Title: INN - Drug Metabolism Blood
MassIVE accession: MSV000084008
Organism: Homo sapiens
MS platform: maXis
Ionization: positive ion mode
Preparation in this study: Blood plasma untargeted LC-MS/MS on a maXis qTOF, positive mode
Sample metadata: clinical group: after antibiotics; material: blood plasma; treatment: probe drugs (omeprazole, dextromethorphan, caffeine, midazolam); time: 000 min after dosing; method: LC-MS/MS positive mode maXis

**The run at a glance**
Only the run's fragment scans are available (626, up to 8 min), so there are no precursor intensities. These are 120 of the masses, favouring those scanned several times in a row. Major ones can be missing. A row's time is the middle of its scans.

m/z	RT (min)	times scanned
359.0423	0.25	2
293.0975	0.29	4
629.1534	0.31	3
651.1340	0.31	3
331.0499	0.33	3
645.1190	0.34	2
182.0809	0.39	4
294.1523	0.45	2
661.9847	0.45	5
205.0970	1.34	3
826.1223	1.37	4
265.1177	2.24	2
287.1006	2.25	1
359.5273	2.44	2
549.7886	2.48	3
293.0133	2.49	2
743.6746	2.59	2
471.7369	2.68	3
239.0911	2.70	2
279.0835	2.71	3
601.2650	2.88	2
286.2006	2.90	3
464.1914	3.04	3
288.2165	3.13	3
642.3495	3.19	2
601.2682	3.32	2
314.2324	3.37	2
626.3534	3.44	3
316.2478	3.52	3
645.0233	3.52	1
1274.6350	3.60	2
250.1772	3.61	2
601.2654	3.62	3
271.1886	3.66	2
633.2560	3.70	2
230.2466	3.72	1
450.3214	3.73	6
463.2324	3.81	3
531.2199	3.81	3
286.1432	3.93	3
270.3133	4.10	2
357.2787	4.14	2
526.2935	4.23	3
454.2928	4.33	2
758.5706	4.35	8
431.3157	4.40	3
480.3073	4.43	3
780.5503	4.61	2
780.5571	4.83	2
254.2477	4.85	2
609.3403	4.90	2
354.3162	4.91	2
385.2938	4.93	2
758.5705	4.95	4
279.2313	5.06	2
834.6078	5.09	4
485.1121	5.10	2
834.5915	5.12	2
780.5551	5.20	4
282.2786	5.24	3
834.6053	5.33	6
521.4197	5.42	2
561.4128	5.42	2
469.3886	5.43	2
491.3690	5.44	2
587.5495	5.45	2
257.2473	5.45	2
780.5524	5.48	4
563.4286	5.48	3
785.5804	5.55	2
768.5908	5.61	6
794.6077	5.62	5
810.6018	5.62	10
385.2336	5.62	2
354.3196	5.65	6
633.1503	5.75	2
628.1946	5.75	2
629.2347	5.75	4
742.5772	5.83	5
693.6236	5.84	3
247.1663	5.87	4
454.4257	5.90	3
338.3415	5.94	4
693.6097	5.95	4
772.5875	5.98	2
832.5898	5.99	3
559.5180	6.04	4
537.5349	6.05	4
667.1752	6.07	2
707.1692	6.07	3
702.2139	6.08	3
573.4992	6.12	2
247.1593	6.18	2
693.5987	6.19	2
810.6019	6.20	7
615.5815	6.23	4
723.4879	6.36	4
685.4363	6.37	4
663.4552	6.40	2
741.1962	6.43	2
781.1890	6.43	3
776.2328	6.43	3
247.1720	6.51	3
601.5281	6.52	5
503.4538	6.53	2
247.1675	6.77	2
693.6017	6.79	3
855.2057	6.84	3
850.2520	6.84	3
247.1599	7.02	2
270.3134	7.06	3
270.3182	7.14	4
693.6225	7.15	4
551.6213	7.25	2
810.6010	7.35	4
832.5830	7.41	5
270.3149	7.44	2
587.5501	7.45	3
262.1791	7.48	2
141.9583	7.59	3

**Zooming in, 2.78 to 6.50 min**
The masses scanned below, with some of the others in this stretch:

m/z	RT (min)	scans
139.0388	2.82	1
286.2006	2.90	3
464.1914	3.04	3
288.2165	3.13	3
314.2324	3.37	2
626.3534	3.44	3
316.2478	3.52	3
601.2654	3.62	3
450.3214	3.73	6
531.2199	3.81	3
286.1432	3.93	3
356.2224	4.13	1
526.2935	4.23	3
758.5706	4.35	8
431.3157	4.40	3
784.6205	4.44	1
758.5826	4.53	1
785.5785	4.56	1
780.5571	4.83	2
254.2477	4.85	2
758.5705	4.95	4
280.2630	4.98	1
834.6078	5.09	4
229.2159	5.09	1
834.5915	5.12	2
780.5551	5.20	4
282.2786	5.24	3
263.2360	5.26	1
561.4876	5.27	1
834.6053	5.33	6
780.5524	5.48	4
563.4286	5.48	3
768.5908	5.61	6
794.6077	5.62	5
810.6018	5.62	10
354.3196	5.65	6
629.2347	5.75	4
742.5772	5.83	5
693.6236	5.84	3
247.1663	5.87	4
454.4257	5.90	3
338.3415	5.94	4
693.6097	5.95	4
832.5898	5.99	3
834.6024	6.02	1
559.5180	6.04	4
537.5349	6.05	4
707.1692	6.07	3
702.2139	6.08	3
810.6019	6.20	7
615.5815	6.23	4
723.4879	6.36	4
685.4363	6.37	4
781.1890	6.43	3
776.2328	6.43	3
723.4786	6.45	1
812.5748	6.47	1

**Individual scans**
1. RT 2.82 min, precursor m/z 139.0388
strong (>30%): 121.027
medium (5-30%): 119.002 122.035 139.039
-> Likely formula C7H6O3 ([M+H]+, ion C7H7O3+). Confidence 0.87.
Candidates for C7H6O3 [M+H]+, with the chance of each: 36% Salicylic acid, O=C(O)c1ccccc1O; 3% 3-(furan-2-yl)prop-2-enoic acid, O=C(O)C=Cc1ccco1; 61% none of these
Assigned peaks: 121.027: C7H5O2+ loss of H2O; 139.039: C7H7O3+ (precursor)

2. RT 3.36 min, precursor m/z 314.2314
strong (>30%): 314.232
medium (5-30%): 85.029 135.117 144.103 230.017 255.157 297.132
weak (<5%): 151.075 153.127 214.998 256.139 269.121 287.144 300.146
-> [M+H]+ of CAR 10:1, C17H31NO4 (rule-based lipid annotation).
Assigned peaks: 85.029: C4H5O2+; 135.117: C10H15+ loss of C7H17NO4; 144.103: C7H14NO2+ loss of C10H18O2; 151.075: C9H11O2+; 153.127: C10H17O+ loss of C7H15NO3; 255.157: C14H23O4+ loss of C3H9N; 314.232: C17H32NO4+ (precursor)

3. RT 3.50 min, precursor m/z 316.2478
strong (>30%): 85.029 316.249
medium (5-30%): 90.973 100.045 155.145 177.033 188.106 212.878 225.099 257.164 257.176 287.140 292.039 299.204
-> The ion is C17H34NO4+. Confidence 0.96. Class: Fatty Acyls.
Assigned peaks: 85.029: C4H5O2+; 155.145: C10H19O+ loss of C7H15NO3; 257.176: C14H25O4+ loss of C3H9N; 316.249: C17H34NO4+ (precursor)

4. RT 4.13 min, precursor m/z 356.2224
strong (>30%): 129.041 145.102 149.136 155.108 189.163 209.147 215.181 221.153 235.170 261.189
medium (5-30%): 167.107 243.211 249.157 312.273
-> Tentative composition C22H30NO3+. Confidence 0.57.
Assigned peaks: 145.102: C11H13+; 155.108: C9H15O2+; 167.107: C10H15O2+ loss of C12H15NO; 189.163: C14H21+ loss of C8H9NO3; 215.181: C16H23+ loss of C6H7NO3; 221.153: C14H21O2+ loss of C8H9NO; 235.170: C15H23O2+ loss of C7H7NO; 243.211: C18H27+ loss of C4H3NO3

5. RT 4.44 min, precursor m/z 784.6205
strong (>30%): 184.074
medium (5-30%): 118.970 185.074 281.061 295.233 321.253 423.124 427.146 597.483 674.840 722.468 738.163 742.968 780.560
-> Tentative composition C45H87NO7P+. Confidence 0.75. Class: Glycerophospholipids.
Assigned peaks: 321.253: C17H38O3P+; 597.483: C32H70O7P+ loss of C13H17N

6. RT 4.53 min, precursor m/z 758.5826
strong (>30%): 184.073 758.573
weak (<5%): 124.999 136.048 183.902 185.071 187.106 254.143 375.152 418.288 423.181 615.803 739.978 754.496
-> Tentatively the lipid SM 36:4;O3 (C41H77N2O7P, [M+NH4]+). Confidence 0.58.

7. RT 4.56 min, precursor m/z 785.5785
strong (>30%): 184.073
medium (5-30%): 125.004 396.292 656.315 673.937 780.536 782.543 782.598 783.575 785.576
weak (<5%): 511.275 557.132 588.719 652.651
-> Tentative composition C43H82N2O8P+. Confidence 0.58.

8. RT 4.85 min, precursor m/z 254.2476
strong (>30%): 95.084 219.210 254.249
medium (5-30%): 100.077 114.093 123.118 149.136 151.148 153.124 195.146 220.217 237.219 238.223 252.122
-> Likely the lipid FA 16:1 amide (C16H31NO, [M+H]+). Confidence 0.75.
Assigned peaks: 95.084: C7H11+ loss of C9H21NO; 100.077: C5H10NO+ loss of C11H22; 114.093: C6H12NO+ loss of C10H20; 123.118: C9H15+ loss of C7H17NO; 151.148: C11H19+ loss of C5H13NO; 219.210: C16H27+ loss of H2O + NH3; 237.219: C16H29O+ loss of NH3; 254.249: C16H32NO+ (precursor)

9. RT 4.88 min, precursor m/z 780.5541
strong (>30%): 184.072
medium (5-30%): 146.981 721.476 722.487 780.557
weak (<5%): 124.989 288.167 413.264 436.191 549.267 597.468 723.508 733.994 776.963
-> The ion is C42H80NNaO8P+. Confidence 0.97. Class: Glycerophospholipids. Another ion of the same compound would help confirm this.
Assigned peaks: 146.981: C2H5NaO4P+; 288.167: C12H28NNaO3P+; 721.476: C39H71NaO8P+ loss of C3H9N; 780.557: C42H80NNaO8P+ (precursor)

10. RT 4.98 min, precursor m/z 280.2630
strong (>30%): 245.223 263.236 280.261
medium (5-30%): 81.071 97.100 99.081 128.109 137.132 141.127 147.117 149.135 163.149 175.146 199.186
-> The ion is C18H34NO+. Confidence 0.95.
Assigned peaks: 81.071: C6H9+ loss of C12H25NO; 97.100: C7H13+ loss of C11H21NO; 99.081: C6H11O+ loss of C12H23N; 128.109: C7H14NO+ loss of C11H20; 137.132: C10H17+ loss of C8H17NO; 141.127: C9H17O+ loss of C9H17N; 147.117: C11H15+; 163.149: C12H19+ loss of C6H15NO; 263.236: C18H31O+ loss of NH3; 280.261: C18H34NO+ (precursor)

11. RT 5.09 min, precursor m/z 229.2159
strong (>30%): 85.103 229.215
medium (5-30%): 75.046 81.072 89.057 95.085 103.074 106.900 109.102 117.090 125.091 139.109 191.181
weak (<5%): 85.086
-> Likely formula C14H28O2 ([M+H]+, ion C14H29O2+). Confidence 0.94. Class: Fatty Acyls.
Assigned peaks: 75.046: C3H7O2+ loss of C11H22; 81.072: C6H9+; 85.103: C6H13+ loss of C8H16O2; 95.085: C7H11+; 103.074: C5H11O2+ loss of C9H18; 109.102: C8H13+; 117.090: C6H13O2+ loss of C8H16; 229.215: C14H29O2+ (precursor)

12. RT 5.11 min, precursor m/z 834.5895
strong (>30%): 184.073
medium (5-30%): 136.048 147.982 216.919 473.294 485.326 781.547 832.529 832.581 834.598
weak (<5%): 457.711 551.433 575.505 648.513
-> The ion is C46H86NNaO8P+. Confidence 0.94. Class: Glycerophospholipids. Another ion of the same compound would help confirm this.

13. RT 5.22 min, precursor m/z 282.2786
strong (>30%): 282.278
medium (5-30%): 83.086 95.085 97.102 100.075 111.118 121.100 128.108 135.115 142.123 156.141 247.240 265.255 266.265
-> The ion is C18H36NO+. Confidence 0.99. Class: Fatty Acyls.
Assigned peaks: 83.086: C6H11+ loss of C12H25NO; 95.085: C7H11+ loss of C11H25NO; 97.102: C7H13+ loss of C11H23NO; 100.075: C5H10NO+ loss of C13H26; 111.118: C8H15+ loss of C10H21NO; 121.100: C9H13+; 128.108: C7H14NO+ loss of C11H22; 135.115: C10H15+; 142.123: C8H16NO+ loss of C10H20; 247.240: C18H31+ loss of H2O + NH3; 265.255: C18H33O+ loss of NH3; 282.278: C18H36NO+ (precursor)

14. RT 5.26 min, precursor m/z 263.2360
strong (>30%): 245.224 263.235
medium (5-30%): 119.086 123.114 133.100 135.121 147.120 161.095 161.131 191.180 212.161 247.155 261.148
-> The ion is C18H31O+. Confidence 0.93.
Assigned peaks: 119.086: C9H11+ loss of C9H20O; 133.100: C10H13+ loss of C8H18O; 161.131: C12H17+ loss of C6H14O; 191.180: C14H23+ loss of C4H8O; 245.224: C18H29+ loss of H2O; 263.235: C18H31O+ (precursor)

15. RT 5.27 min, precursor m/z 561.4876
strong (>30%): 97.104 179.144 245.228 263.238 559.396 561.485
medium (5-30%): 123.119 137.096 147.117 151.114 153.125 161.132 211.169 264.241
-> The ion is C36H65O4+. Confidence 0.95. Class: Fatty Acyls.
Assigned peaks: 137.096: C9H13O+; 147.117: C11H15+; 161.132: C12H17+; 179.144: C12H19O+; 211.169: C13H23O2+; 245.228: C18H29+; 263.238: C18H31O+; 561.485: C36H65O4+ (precursor)

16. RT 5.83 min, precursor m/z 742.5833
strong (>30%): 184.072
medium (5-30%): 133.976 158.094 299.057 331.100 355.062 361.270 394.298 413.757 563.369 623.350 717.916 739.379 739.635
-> Likely formula C42H80NO7P ([M+H]+, ion C42H81NO7P+). Confidence 0.75. Class: Glycerophospholipids. This scan alone may not settle the call.
Assigned peaks: 184.072: C5H15NO4P+; 394.298: C23H40NO4+

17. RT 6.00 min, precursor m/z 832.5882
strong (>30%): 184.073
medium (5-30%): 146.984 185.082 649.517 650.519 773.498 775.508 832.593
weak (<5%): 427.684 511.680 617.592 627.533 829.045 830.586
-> The ion is C46H84NNaO8P+. Confidence 0.96. Class: Glycerophospholipids. Another ion of the same compound would help confirm this.
Assigned peaks: 146.984: C4H4O4P+; 185.082: C9H13O4+

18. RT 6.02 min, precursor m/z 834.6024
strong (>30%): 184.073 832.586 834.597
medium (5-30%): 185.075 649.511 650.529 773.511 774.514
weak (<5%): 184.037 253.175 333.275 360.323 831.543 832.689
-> [M+H]+ of PC 40:6, C48H84NO8P (rule-based lipid annotation).
Assigned peaks: 184.073: C5H15NO4P+; 834.597: C48H85NO8P+ (precursor)

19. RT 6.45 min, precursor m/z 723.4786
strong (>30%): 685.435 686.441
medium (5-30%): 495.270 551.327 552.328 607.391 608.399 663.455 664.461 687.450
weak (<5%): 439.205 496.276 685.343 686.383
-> Precursor loses C2H4O2 to 663.455. Tentative formulas, best first: C51H63O3+, score 0.17.

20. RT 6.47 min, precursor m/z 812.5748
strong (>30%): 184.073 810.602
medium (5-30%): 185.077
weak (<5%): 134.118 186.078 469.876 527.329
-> Likely formula C45H82NO9P ([M+H]+, ion C45H83NO9P+). Confidence 0.88. Class: Glycerophospholipids.
Assigned peaks: 184.073: C5H15NO4P+

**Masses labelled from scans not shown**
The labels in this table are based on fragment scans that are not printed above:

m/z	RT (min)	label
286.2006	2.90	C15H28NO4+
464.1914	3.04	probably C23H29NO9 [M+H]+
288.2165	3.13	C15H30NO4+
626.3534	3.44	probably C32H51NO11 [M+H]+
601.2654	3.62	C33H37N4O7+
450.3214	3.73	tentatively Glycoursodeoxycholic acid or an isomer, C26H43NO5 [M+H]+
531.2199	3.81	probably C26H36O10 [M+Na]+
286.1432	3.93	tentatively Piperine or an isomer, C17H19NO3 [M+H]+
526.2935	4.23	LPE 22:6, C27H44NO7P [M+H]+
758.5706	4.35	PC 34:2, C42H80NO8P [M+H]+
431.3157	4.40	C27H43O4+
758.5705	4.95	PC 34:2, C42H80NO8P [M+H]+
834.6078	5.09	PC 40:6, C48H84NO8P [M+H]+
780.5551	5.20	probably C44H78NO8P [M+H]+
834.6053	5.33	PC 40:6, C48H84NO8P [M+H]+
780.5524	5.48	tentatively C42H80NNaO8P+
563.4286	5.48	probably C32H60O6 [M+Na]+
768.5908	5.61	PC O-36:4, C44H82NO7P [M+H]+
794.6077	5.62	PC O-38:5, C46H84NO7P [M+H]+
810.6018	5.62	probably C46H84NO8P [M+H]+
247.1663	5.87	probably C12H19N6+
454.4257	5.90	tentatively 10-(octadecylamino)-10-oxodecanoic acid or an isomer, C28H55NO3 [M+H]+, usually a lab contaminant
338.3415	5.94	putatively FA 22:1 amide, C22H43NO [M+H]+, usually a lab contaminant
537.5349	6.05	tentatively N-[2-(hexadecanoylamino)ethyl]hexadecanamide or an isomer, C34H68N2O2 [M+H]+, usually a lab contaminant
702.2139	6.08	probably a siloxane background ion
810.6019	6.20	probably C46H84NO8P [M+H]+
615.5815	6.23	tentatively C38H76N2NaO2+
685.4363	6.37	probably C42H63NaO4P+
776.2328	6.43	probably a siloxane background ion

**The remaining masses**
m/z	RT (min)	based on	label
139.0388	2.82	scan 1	probably C7H6O3 [M+H]+
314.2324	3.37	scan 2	CAR 10:1, C17H31NO4 [M+H]+
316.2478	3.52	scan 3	C17H34NO4+
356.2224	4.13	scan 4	tentatively C22H30NO3+
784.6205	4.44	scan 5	tentatively C45H87NO7P+
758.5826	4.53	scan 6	tentatively SM 36:4;O3, C41H77N2O7P [M+NH4]+
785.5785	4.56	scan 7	tentatively C43H82N2O8P+
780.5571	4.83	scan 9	probably C42H80NNaO8P+
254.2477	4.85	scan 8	likely FA 16:1 amide, C16H31NO [M+H]+
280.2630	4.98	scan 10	C18H34NO+
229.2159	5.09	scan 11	probably C14H28O2 [M+H]+
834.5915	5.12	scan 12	probably C46H86NNaO8P+
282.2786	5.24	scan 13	C18H36NO+
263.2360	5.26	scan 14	C18H31O+
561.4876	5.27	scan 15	C36H65O4+
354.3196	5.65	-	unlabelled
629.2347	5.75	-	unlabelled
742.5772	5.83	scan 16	probably C42H80NO7P [M+H]+
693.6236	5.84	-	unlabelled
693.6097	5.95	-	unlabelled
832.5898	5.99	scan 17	probably C46H84NNaO8P+
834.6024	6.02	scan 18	PC 40:6, C48H84NO8P [M+H]+
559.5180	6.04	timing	probably [M+Na]+ of the molecule that gives 537.5349 (tentatively N-[2-(hexadecanoylamino)ethyl]hexadecanamide or an isomer), usually a lab contaminant
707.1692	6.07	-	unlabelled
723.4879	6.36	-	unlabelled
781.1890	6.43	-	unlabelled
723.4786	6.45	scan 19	unlabelled
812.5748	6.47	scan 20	probably C45H82NO9P [M+H]+

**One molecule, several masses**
- At 6.05 min, 2 masses probably come from one molecule, tentatively N-[2-(hexadecanoylamino)ethyl]hexadecanamide or an isomer (C34H68N2O2), usually a lab contaminant: 537.5349 [M+H]+ and 559.5180 [M+Na]+.